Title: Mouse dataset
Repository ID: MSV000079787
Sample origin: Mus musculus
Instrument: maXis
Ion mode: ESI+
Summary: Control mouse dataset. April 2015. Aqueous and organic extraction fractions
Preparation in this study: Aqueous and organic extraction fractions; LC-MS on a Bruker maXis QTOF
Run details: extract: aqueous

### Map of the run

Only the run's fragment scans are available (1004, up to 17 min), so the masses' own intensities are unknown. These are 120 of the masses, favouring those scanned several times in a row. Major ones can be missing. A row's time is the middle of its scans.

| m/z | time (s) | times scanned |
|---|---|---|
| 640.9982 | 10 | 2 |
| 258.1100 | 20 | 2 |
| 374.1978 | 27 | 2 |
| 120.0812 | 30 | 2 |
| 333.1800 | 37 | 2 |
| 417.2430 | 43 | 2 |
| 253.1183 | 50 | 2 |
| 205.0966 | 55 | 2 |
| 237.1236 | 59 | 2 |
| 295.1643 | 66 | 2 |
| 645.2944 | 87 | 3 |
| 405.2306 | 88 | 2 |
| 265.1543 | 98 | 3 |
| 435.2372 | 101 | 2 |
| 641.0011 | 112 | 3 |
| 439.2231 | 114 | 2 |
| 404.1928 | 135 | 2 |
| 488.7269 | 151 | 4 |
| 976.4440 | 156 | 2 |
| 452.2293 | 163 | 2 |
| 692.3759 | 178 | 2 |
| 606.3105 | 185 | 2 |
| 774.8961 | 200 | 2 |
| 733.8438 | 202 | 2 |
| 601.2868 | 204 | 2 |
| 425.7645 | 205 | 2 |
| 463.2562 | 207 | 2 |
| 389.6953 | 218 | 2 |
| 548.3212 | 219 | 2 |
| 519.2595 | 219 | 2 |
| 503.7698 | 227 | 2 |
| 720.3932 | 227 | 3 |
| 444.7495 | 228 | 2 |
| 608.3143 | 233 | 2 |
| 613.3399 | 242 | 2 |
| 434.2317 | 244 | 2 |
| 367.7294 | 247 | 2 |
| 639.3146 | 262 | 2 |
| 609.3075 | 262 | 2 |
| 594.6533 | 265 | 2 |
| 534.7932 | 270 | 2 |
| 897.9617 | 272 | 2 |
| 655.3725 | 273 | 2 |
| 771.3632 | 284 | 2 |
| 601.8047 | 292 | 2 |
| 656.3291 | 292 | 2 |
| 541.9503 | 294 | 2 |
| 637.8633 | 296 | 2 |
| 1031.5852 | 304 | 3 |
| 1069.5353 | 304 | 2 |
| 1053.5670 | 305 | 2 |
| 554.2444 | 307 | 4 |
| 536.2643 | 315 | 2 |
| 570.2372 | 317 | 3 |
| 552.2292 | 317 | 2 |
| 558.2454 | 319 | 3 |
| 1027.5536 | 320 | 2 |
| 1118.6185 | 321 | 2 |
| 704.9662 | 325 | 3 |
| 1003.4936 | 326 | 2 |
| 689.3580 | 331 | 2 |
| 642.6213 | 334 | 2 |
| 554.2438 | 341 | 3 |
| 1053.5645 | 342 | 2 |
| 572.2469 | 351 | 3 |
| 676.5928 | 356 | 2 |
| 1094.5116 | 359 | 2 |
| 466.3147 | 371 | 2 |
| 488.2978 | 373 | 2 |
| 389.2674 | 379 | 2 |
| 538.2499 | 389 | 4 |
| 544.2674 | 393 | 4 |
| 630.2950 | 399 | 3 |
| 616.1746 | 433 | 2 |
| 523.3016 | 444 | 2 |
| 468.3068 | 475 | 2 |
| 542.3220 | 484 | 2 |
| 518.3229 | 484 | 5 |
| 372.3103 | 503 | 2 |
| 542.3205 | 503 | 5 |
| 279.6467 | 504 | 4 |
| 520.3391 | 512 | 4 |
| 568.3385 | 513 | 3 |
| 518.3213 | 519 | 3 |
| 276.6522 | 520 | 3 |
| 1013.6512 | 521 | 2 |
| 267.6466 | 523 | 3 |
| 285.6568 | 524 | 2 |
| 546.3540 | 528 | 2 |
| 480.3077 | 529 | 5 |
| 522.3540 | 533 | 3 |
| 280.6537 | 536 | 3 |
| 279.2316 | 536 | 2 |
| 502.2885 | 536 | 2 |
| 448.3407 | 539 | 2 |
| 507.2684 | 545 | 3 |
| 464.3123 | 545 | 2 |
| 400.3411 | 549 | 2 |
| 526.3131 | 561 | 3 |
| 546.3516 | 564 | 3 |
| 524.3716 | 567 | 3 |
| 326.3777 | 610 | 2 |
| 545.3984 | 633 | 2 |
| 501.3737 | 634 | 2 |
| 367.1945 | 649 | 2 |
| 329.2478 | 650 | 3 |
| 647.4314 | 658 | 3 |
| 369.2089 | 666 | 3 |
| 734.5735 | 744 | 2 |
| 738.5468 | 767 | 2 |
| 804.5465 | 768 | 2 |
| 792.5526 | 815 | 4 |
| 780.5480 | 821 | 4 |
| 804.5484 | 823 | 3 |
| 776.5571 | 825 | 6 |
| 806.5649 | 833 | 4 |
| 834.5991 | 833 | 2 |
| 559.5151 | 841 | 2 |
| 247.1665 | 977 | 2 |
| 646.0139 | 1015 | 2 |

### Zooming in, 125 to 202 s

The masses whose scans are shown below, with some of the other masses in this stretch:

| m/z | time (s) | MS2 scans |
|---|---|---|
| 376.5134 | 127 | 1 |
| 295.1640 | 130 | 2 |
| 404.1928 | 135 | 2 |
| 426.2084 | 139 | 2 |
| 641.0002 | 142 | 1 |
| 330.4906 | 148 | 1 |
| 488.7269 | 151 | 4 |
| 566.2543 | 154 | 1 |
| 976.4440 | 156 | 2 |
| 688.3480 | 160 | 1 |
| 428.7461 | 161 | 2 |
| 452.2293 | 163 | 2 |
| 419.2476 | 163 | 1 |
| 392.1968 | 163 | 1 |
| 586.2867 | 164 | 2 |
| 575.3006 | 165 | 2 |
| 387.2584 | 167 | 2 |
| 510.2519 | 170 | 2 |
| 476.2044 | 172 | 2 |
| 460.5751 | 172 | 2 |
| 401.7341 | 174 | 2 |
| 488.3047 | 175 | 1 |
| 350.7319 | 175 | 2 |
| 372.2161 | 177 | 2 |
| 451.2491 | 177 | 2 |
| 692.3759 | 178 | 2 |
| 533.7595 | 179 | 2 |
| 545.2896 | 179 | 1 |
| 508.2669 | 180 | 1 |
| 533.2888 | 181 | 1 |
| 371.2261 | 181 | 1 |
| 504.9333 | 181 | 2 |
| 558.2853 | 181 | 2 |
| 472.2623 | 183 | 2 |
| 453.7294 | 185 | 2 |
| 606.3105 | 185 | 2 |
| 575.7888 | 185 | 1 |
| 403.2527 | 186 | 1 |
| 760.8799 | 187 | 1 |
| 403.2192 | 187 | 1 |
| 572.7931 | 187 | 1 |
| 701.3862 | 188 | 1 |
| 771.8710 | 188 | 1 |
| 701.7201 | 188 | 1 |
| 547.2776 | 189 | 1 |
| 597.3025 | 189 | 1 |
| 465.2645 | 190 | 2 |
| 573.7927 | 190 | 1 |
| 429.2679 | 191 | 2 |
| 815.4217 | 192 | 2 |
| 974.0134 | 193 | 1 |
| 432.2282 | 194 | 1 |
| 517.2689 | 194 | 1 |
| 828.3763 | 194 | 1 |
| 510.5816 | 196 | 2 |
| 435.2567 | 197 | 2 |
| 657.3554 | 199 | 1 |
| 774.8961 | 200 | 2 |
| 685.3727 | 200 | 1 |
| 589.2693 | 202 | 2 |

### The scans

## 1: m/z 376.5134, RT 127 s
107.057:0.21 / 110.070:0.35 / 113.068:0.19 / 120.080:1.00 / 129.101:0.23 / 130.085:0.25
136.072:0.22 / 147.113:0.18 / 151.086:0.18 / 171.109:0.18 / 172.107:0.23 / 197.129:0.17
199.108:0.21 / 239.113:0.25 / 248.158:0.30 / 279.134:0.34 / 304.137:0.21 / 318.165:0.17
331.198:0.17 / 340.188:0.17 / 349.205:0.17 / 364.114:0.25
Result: Fragments with one fitting formula: 172.107 C7H14N3O2+. No confident formula. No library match.

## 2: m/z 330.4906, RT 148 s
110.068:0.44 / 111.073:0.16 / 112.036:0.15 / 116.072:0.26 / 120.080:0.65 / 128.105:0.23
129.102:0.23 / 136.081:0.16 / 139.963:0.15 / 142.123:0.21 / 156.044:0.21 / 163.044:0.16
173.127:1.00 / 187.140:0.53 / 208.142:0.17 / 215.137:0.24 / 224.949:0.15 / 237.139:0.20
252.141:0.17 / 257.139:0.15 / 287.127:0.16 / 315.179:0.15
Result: No confident formula. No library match.

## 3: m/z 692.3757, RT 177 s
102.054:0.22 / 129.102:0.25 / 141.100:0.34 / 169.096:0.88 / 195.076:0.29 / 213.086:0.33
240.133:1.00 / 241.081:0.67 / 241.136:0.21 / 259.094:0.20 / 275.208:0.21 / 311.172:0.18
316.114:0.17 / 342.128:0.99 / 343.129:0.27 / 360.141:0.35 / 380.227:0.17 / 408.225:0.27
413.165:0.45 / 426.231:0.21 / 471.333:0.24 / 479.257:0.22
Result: Fragments with one fitting formula: 102.054 C4H8NO2+. No confident formula. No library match.

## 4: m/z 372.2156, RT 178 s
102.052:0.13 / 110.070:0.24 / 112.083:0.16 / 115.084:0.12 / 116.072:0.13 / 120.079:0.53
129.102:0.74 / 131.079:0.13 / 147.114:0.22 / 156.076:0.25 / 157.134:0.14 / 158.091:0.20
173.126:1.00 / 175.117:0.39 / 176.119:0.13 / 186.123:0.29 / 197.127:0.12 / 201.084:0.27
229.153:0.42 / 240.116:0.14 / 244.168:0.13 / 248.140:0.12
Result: Fragments with one fitting formula: 157.134 C8H17N2O+, 110.070 C5H8N3+. Commonly read as 110.070 (histidine immonium), though other structures fit. No confident formula. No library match.

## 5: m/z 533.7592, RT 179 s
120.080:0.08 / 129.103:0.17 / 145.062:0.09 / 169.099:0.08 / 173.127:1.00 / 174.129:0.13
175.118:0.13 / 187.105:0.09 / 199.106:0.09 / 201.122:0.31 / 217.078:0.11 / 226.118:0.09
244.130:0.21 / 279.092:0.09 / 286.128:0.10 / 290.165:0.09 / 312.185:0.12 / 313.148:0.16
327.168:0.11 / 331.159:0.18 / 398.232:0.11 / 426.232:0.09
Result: No confident formula. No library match.

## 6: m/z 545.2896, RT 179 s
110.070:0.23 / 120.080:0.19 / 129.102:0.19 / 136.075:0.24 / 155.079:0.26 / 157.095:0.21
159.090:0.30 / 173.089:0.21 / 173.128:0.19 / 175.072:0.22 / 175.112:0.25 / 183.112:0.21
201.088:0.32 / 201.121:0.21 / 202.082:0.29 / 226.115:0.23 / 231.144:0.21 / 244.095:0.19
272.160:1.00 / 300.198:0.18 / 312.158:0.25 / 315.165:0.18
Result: No confident formula. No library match.

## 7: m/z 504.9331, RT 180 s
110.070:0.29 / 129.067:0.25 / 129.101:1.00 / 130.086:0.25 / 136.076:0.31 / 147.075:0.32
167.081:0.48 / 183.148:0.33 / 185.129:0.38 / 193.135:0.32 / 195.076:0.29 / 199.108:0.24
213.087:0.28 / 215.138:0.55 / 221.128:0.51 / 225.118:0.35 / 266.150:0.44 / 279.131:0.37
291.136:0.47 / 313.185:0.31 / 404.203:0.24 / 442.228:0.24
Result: Fragments with one fitting formula: 147.075 C5H11N2O3+, 136.076 C8H10NO+, 130.086 C6H12NO2+. Commonly read as 136.076 (tyrosine immonium), though other structures fit. No confident formula. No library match.

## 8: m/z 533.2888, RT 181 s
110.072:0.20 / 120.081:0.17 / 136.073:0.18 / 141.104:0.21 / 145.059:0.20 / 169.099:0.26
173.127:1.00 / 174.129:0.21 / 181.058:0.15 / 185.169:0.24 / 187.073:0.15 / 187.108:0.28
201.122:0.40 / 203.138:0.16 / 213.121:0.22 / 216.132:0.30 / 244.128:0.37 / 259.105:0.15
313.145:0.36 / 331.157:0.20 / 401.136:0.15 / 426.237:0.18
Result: Ion C22H41N6O9+, likely [M+H]+ of C22H40N6O9; structure open. (p = 0.71).
Peak formulas, by exact mass: 313.145 C8H21N6O7+; 244.128 C10H18N3O4+; 203.138 C9H19N2O3+; 201.122 C9H17N2O3+; 187.108 C11H13N3+•; 187.073 C10H9N3O+•; 173.127 C8H17N2O2+; 145.059 C5H9N2O3+

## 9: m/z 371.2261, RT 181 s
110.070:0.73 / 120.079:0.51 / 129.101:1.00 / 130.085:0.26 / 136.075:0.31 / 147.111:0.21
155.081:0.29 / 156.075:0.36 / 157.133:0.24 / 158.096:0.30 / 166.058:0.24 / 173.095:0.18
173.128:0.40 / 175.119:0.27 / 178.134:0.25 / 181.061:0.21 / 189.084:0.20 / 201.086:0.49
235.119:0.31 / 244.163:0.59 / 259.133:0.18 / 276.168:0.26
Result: Best ion formula, uncertain: C17H31N4O5+. The call may need more than this one scan. (p = 0.71).
Peak formulas, by exact mass: 276.168 C15H22N3O2+; 235.119 C13H17NO3+•; 201.086 C8H13N2O4+; 181.061 C8H9N2O3+; 178.134 C10H16N3+; 175.119 C6H15N4O2+; 173.128 C8H17N2O2+; 173.095 C12H13O+; 158.096 C11H12N+; 157.133 C8H17N2O+; 156.075 C6H10N3O2+; 155.081 C7H11N2O2+; 136.075 C8H10NO+; 130.085 C6H12NO2+; 110.070 C5H8N3+

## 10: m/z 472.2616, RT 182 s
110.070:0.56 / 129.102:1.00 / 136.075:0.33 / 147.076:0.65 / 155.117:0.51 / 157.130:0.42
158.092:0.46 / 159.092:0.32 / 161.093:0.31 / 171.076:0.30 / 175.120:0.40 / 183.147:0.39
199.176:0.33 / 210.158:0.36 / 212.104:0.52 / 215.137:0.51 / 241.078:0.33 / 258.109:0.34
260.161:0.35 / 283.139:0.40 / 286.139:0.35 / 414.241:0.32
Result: Fragments with one fitting formula: 147.076 C5H11N2O3+, 136.075 C8H10NO+. Commonly read as 136.075 (tyrosine immonium), though other structures fit. No confident formula. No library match.

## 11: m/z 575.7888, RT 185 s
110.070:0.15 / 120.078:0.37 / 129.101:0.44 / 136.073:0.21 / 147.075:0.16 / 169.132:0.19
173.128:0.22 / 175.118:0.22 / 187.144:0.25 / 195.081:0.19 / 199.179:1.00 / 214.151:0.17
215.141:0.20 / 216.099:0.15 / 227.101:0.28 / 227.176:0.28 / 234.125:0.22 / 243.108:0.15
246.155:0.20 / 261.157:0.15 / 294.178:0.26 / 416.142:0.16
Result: Fragments with one fitting formula: 147.075 C5H11N2O3+, 110.070 C5H8N3+. No confident formula. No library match.

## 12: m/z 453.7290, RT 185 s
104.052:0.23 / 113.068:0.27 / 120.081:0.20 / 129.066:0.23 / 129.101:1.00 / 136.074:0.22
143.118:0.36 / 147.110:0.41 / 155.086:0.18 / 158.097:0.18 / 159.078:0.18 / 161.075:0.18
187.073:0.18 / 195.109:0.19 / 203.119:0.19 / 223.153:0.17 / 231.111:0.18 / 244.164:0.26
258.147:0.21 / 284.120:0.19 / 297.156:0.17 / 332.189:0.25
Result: Fragments with one fitting formula: 155.086 C12H11+, 143.118 C7H15N2O+. No confident formula. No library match.

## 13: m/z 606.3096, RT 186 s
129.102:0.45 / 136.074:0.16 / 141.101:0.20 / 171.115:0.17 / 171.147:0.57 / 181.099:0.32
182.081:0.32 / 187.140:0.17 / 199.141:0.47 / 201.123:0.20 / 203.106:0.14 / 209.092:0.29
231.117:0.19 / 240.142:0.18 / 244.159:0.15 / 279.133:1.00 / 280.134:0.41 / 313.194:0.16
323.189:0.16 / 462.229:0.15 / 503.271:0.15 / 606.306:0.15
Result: Ion C29H44N5O9+, likely [M+H]+ of C29H43N5O9; structure open. A better scan would help confirm this. (p = 0.81).
Chance of each structure for C29H43N5O9 [M+H]+: CC(C)C(N)C(=O)NC(C(=O)NC(CCC(=O)O)C(=O)N1CCCC1C(=O)NC(Cc1ccc(O)cc1)C(=O)O)C(C)C (in silico): 0.12; CC(C)CC(NC(=O)C(C)(C)N)C(=O)NC(CCC(=O)O)C(=O)N1CCCC1C(=O)NC(Cc1ccc(O)cc1)C(=O)O (in silico): 0.03; something else: 0.85
Peak formulas, by exact mass: 606.306 precursor; 323.189 C21H25NO2+•; 279.133 C14H19N2O4+; 231.117 C18H15+; 209.092 C10H13N2O3+; 203.106 C13H15O2+; 201.123 C9H17N2O3+; 182.081 C9H12NO3+; 181.099 C14H13+; 171.115 C13H15+

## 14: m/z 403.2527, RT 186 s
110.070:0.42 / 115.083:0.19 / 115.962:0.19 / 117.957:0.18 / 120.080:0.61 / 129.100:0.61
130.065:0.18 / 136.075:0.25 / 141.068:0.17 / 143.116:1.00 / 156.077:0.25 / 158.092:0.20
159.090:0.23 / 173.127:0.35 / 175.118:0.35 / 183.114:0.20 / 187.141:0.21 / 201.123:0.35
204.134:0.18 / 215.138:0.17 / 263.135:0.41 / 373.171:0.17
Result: The ion is C18H35N4O6+. A better scan would help confirm this.

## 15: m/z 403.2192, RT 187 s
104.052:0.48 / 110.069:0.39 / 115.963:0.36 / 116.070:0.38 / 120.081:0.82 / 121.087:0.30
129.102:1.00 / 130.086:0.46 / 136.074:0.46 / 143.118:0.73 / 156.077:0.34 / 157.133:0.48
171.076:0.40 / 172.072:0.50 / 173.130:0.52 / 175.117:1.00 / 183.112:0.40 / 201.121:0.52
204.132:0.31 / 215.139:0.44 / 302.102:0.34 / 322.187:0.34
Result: Fragments with one fitting formula: 171.076 C7H11N2O3+, 143.118 C7H15N2O+, 130.086 C6H12NO2+, 116.070 C5H10NO2+. No confident formula. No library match.

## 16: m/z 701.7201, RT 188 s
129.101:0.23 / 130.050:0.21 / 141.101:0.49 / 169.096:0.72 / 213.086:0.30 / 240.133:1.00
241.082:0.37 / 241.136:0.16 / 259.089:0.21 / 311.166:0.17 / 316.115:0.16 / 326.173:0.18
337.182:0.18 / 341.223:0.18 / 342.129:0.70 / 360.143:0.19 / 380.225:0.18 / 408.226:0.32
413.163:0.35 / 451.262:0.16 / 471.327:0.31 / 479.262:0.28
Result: Fragments with one fitting formula: 130.050 C5H8NO3+. No confident formula. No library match.

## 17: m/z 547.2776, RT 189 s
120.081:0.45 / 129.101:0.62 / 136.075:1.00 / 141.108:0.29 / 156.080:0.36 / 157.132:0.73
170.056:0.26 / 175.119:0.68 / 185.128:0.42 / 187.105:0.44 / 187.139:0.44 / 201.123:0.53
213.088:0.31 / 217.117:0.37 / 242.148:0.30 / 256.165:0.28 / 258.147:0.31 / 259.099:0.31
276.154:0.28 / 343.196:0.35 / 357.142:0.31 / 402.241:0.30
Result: Fragments with one fitting formula: 156.080 C11H10N+. No confident formula. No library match.

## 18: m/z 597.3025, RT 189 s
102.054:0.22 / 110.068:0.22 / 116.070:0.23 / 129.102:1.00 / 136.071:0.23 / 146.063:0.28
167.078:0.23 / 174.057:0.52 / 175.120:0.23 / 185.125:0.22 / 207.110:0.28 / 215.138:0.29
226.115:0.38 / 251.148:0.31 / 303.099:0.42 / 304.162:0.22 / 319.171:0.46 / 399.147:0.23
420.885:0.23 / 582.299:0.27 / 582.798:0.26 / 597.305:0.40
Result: Fragments with one fitting formula: 116.070 C5H10NO2+, 102.054 C4H8NO2+. No confident formula. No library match.

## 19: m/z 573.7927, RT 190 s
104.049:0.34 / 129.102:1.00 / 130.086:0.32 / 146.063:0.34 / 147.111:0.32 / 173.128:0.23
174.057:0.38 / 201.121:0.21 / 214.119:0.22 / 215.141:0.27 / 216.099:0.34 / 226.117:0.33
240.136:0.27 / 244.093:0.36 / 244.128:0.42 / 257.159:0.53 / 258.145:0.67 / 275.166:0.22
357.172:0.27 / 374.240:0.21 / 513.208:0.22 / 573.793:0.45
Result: Fragments with one fitting formula: 130.086 C6H12NO2+, 104.049 C7H6N+. No confident formula. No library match.

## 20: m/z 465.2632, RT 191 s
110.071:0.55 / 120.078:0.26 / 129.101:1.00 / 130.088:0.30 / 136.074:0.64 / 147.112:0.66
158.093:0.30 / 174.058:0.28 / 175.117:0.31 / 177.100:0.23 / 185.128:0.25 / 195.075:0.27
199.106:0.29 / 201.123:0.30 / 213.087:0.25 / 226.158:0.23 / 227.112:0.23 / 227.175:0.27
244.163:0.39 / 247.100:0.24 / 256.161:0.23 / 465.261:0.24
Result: Fragments with one fitting formula: 147.112 C6H15N2O2+. No confident formula. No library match.

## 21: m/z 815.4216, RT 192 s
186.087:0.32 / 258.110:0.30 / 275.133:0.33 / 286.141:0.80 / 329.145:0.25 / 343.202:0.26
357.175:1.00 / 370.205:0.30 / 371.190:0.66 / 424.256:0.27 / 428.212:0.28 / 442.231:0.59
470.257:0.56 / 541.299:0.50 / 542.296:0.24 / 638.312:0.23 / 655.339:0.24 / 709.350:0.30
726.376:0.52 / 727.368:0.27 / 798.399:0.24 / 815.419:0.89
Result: Best ion formula, uncertain: C34H59N10O13+. (p = 0.69).
Peak formulas, by exact mass: 815.419 precursor; 798.399 C34H56N9O13+ loss of NH3; 727.368 C30H51N10O11+ loss of C4H8O2; 726.376 C31H52N9O11+ loss of C3H7NO2; 709.350 C31H49N8O11+; 275.133 C10H19N4O5+; 258.110 C11H12N7O+; 186.087 C7H12N3O3+

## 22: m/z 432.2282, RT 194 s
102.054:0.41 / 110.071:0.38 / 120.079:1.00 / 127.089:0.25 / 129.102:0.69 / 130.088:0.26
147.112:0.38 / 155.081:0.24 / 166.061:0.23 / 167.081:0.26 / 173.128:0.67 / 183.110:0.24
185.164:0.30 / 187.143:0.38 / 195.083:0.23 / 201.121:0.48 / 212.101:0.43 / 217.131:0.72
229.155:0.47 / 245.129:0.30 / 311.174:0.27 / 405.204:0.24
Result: Fragments with one fitting formula: 147.112 C6H15N2O2+, 102.054 C4H8NO2+. No confident formula. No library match.

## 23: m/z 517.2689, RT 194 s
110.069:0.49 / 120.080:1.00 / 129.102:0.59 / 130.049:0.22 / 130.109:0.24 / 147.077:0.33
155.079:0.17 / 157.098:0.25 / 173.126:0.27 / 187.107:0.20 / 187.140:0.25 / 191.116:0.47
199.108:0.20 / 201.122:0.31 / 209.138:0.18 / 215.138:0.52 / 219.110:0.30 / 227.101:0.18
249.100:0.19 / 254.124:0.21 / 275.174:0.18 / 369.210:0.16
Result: Fragments with one fitting formula: 130.049 C5H8NO3+. No confident formula. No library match.

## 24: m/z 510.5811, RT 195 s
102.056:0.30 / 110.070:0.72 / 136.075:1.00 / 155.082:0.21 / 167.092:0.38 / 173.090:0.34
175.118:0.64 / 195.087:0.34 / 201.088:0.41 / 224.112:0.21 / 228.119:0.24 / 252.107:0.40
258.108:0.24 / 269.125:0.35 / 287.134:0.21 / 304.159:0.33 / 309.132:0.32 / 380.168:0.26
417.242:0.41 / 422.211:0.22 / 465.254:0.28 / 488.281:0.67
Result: No confident formula. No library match.

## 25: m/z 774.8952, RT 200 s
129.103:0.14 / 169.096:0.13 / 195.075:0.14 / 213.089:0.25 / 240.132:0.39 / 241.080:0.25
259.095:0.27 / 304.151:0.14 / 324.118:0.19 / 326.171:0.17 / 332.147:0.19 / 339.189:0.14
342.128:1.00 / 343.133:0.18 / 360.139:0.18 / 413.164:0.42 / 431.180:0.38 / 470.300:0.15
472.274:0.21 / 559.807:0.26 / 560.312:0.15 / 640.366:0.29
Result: No confident formula. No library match.

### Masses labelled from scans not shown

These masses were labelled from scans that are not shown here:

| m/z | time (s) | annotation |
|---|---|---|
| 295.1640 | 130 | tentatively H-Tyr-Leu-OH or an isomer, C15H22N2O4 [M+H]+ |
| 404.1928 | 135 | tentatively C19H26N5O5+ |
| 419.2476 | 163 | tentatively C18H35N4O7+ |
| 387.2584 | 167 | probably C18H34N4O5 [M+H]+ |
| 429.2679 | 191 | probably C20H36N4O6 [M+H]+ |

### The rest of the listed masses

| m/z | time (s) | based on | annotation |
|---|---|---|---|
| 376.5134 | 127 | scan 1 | unlabelled |
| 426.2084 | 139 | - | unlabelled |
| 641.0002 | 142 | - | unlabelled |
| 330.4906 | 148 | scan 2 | unlabelled |
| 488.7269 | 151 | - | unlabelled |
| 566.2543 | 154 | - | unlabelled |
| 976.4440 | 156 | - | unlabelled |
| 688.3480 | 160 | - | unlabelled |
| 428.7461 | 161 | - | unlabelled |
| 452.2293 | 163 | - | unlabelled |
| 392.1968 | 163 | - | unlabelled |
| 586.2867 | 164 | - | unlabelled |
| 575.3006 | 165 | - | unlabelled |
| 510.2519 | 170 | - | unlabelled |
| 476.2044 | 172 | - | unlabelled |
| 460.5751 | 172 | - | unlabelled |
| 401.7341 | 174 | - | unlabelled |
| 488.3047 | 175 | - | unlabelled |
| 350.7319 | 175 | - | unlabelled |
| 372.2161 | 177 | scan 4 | unlabelled |
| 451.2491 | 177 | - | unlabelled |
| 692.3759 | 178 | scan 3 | unlabelled |
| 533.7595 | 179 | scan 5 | unlabelled |
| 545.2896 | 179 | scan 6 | unlabelled |
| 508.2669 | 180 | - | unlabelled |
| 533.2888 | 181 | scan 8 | probably C22H40N6O9 [M+H]+ |
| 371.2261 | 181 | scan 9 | tentatively C17H31N4O5+ |
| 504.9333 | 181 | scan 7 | unlabelled |
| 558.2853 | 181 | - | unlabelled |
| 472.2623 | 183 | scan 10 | unlabelled |
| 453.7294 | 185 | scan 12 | unlabelled |
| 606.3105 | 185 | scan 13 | probably C29H43N5O9 [M+H]+ |
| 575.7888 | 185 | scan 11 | unlabelled |
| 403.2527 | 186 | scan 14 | probably C18H35N4O6+ |
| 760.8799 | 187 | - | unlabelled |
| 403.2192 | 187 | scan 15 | unlabelled |
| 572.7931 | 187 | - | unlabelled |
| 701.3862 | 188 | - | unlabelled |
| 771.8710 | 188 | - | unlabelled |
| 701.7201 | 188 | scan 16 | unlabelled |
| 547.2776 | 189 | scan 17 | unlabelled |
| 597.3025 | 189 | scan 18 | unlabelled |
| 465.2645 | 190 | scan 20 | unlabelled |
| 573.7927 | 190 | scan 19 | unlabelled |
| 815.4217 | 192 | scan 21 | tentatively C34H59N10O13+ |
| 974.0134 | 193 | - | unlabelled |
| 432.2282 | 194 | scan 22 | unlabelled |
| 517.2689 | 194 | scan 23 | unlabelled |
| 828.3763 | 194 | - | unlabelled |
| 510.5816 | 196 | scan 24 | unlabelled |
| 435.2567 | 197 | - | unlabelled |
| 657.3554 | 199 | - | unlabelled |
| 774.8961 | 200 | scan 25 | unlabelled |
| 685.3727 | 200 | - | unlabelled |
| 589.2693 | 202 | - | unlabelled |